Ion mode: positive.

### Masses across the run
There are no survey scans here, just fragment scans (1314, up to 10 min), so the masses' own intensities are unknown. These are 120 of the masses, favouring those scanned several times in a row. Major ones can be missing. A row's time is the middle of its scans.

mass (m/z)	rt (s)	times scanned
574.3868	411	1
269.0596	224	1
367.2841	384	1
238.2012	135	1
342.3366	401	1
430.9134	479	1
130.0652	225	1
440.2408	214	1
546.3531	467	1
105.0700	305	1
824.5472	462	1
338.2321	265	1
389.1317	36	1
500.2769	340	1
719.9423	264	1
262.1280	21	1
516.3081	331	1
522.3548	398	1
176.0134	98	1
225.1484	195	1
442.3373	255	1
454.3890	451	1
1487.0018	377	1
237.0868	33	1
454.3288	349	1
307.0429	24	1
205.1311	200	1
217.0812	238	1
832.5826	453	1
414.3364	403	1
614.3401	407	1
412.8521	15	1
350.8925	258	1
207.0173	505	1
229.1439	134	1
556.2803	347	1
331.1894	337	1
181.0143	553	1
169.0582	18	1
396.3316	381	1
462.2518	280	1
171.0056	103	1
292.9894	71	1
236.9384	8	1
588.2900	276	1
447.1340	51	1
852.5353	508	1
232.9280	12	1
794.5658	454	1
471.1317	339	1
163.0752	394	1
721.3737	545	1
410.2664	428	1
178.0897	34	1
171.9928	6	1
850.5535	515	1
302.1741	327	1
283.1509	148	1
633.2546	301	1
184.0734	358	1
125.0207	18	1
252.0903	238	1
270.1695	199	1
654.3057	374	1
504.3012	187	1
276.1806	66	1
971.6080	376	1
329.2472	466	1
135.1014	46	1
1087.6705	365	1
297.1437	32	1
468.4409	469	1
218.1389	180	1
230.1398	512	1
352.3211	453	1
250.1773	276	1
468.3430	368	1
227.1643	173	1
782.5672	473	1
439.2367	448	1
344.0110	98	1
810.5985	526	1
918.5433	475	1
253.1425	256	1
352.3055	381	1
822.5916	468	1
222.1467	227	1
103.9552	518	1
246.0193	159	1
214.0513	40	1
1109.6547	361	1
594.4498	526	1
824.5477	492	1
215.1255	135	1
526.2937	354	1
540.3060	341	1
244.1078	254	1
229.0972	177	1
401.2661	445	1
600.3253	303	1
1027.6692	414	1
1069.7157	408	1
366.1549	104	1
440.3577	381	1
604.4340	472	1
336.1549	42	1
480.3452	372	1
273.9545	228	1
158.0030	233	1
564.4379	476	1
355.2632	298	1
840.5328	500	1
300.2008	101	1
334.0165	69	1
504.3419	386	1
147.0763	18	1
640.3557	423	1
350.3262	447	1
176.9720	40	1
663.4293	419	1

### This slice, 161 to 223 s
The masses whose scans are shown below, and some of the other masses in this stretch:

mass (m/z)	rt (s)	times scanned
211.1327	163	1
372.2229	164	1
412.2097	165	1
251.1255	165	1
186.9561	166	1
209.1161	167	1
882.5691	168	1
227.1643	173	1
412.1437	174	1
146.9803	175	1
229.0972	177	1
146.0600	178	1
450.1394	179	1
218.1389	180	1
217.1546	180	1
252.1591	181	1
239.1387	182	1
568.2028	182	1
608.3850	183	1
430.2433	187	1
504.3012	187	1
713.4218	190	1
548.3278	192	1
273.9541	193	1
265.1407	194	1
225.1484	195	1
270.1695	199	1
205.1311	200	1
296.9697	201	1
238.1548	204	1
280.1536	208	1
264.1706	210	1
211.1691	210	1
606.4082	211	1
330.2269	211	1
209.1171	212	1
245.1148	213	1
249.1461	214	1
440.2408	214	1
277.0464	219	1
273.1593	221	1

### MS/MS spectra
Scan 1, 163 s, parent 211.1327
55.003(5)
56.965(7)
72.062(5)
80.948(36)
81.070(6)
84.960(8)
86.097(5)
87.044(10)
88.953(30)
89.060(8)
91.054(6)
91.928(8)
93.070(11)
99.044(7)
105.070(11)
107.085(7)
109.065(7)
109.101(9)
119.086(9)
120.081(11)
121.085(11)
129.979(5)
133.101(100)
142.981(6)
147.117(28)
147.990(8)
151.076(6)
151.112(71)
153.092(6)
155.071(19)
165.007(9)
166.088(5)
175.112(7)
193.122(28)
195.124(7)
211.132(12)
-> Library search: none. Formula: undetermined. Mass differences fit H2O to 193.122, C4H8 to 155.071, C2H4O2 to 151.112, CH2O2 + H2O to 147.117. Low-mass fragments fit 155.071 C8H11O3+, 151.112 C10H15O+, 151.076 C9H11O2+, 147.117 C11H15+, 133.101 C10H13+, 119.086 C9H11+, 109.101 C8H13+, 109.065 C7H9O+, 107.085 C8H11+, 105.070 C8H9+, 99.044 C5H7O2+, 93.070 C7H9+, 91.054 C7H7+, 89.060 C4H9O2+, 87.044 C4H7O2+, 81.070 C6H9+.

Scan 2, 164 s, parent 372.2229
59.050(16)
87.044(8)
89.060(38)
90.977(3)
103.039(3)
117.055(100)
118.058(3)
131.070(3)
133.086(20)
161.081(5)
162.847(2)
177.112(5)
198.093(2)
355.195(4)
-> Likely COC(=O)COCCOCCOCCOCCOCCOCCO (C15H30O9, [M+NH4]+). Class: Carboxylic acids and derivatives.
Candidates for C15H30O9 [M+NH4]+, with the chance of each: COC(=O)COCCOCCOCCOCCOCCOCCO: 0.73 | O=C(O)CCOCCOCCOCCOCCOCCOCCO: 0.05 | something else: 0.22
Peak formulas, by exact mass: 355.195 C15H31O9+ | 177.112 C8H17O4+ (*CCOCCOCCOCCO) | 161.081 C7H13O4+ | 133.086 C6H13O3+ (*CCOCCOCCO) | 117.055 C5H9O3+ | 89.060 C4H9O2+ (*CCOCCO) | 87.044 C4H7O2+ | 59.050 C3H7O+

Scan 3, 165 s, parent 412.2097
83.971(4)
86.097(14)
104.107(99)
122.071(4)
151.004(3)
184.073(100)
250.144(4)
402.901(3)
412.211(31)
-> A weak lead: LPC 9:1;O, C17H34NO8P, [M+H]+.
Peak formulas, by exact mass: 412.211 C17H35NO8P+ precursor | 250.144 C14H20NO3+ | 184.073 C5H15NO4P+ | 104.107 C5H14NO+ | 86.097 C5H12N+

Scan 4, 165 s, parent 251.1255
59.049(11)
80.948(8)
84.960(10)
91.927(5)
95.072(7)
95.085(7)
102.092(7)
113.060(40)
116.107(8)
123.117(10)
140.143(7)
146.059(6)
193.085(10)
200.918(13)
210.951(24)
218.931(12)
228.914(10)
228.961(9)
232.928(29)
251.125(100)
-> Best ion formula, uncertain: C12H20NaO4+. A better scan would help confirm this.

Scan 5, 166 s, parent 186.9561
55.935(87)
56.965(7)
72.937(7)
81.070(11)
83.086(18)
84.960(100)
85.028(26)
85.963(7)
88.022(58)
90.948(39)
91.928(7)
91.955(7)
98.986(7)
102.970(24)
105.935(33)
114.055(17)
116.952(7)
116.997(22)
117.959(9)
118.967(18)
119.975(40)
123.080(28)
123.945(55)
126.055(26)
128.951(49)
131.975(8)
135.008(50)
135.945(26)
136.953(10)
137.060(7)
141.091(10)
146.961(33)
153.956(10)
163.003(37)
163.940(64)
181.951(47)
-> Likely inorganic or metal-containing ion.

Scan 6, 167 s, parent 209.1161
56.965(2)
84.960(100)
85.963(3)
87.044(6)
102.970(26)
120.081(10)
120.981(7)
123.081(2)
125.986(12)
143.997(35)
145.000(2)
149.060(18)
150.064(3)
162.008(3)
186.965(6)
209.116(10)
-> Best ion formula, uncertain: C12H17O3+. A better scan would help confirm this. Some main peaks are unassigned, so the spectrum may be mixed.

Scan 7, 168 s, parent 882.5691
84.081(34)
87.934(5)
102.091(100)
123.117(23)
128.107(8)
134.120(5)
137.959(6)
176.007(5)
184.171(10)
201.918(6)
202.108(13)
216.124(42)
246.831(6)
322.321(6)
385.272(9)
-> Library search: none. Formula: undetermined. Low-mass fragments fit 128.107 C7H14NO+, 123.117 C9H15+, 102.091 C5H12NO+, 84.081 C5H10N+. Often a marker: 84.081 (lysine or pipecolate immonium); isomers are possible.

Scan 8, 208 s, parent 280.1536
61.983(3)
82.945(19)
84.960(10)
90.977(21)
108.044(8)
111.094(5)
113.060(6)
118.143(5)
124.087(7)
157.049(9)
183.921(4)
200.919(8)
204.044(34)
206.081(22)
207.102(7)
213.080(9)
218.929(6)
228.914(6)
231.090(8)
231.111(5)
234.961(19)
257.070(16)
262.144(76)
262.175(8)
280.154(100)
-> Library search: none. Formula: undetermined. Mass differences fit H2O to 262.144. Low-mass fragments fit 124.087 C6H10N3+, 113.060 C6H9O2+, 108.044 C6H6NO+.

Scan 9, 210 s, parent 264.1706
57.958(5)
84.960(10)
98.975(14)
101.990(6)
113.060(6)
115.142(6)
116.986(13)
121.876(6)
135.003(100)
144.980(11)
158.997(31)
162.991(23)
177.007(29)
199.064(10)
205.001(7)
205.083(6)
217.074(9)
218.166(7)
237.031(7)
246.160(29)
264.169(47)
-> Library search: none. Formula: undetermined. Mass differences fit H2O to 246.160. Low-mass fragments fit 113.060 C6H9O2+.

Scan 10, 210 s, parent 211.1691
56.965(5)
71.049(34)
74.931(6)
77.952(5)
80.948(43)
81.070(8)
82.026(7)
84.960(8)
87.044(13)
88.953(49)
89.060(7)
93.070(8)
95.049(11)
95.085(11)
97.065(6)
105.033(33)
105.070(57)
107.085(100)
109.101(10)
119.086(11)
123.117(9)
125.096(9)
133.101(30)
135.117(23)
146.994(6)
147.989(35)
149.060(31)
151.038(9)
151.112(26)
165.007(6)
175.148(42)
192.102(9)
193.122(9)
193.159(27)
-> C13H23O2+; most likely C13H22O2 as [M+H]+. No structure assigned.
Candidates for C13H22O2 [M+H]+, with the chance of each: C=C1CCC(O)C(C)(C)C1CCC(C)=O: 0.07 | CC(=O)CCC=C(C)CCC(=O)C(C)C (in silico): 0.06 | 4-(4-hydroxy-2,6,6-trimethylcyclohexen-1-yl)butan-2-one, CC(=O)CCC1=C(C)CC(O)CC1(C)C: 0.04 | something else: 0.83
Peak formulas, by exact mass: 193.159 C13H21O+ | 175.148 C13H19+ | 151.112 C10H15O+ | 135.117 C10H15+ | 133.101 C10H13+ | 125.096 C8H13O+ | 123.117 C9H15+ | 109.101 C8H13+ | 107.085 C8H11+ | 105.070 C8H9+ | 97.065 C6H9O+ | 95.085 C7H11+ | 95.049 C6H7O+ | 93.070 C7H9+ | 87.044 C4H7O2+ | 81.070 C6H9+ | 71.049 C4H7O+

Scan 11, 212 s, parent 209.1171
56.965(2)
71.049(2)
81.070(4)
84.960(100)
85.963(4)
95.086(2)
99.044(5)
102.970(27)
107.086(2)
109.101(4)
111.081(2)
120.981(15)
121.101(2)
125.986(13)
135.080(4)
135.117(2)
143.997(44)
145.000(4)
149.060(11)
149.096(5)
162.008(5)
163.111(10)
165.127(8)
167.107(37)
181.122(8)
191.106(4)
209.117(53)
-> The ion is C12H17O3+. A better scan would help confirm this. Some main peaks are unassigned, so the spectrum may be mixed.

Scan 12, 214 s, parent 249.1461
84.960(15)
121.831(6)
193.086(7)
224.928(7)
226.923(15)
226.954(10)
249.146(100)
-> Likely inorganic or metal-containing ion. A better scan would help confirm this.

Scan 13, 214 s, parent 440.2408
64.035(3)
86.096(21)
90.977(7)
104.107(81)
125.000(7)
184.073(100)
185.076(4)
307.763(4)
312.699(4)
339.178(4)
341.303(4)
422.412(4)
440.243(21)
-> A weak lead: PC 11:0, C19H38NO8P, [M+H]+.
Peak formulas, by exact mass: 440.243 C19H39NO8P+ precursor | 184.073 C5H15NO4P+ | 125.000 C2H6O4P+ | 104.107 C5H14NO+ | 86.096 C5H12N+

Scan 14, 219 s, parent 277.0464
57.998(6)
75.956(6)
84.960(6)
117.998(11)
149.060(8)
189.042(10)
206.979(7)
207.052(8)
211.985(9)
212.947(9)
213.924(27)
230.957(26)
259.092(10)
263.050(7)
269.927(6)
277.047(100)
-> Likely inorganic or metal-containing ion. A better scan would help confirm this.

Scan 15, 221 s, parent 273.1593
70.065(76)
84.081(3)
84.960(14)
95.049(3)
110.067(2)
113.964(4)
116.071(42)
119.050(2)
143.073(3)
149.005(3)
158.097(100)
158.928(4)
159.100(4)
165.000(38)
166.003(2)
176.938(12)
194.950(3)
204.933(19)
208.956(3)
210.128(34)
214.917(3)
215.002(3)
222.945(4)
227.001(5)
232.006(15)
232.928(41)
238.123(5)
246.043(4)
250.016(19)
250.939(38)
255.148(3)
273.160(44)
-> Best ion formula, uncertain: C16H21N2O2+.
Peak formulas, by exact mass: 273.160 C16H21N2O2+ precursor | 238.123 C16H16NO+ | 210.128 C15H16N+ | 158.097 C11H12N+ | 116.071 C5H10NO2+ | 70.065 C4H8N+

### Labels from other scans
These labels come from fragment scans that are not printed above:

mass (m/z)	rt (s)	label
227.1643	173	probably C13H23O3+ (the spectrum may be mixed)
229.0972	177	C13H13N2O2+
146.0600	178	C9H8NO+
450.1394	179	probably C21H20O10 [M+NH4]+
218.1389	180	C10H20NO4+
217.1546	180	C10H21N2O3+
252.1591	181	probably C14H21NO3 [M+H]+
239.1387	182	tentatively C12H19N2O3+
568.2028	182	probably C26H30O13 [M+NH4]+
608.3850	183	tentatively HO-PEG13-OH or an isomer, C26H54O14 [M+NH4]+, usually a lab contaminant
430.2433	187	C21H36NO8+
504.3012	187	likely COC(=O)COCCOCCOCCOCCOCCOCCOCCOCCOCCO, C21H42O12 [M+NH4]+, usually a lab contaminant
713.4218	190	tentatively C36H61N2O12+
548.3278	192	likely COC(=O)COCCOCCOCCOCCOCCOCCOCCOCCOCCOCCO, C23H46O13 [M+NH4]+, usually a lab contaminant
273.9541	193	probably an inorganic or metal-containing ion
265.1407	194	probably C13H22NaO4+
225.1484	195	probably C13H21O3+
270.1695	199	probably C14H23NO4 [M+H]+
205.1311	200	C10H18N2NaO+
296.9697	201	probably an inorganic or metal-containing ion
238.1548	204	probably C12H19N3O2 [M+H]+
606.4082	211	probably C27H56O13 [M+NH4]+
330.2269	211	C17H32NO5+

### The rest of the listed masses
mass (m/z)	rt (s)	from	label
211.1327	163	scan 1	unknown
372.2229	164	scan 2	likely COC(=O)COCCOCCOCCOCCOCCOCCO, C15H30O9 [M+NH4]+, usually a lab contaminant
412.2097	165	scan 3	tentatively LPC 9:1;O, C17H34NO8P [M+H]+
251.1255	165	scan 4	tentatively C12H20NaO4+
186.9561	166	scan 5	probably an inorganic or metal-containing ion
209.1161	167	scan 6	tentatively C12H17O3+ (the spectrum may be mixed)
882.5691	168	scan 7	unknown
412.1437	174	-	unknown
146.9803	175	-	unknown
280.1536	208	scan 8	unknown
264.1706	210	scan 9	unknown
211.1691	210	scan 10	probably C13H22O2 [M+H]+
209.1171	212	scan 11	probably C12H17O3+ (the spectrum may be mixed)
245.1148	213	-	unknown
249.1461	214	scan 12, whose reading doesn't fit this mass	unknown
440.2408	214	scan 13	tentatively PC 11:0, C19H38NO8P [M+H]+
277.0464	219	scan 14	probably an inorganic or metal-containing ion
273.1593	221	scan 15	tentatively C16H21N2O2+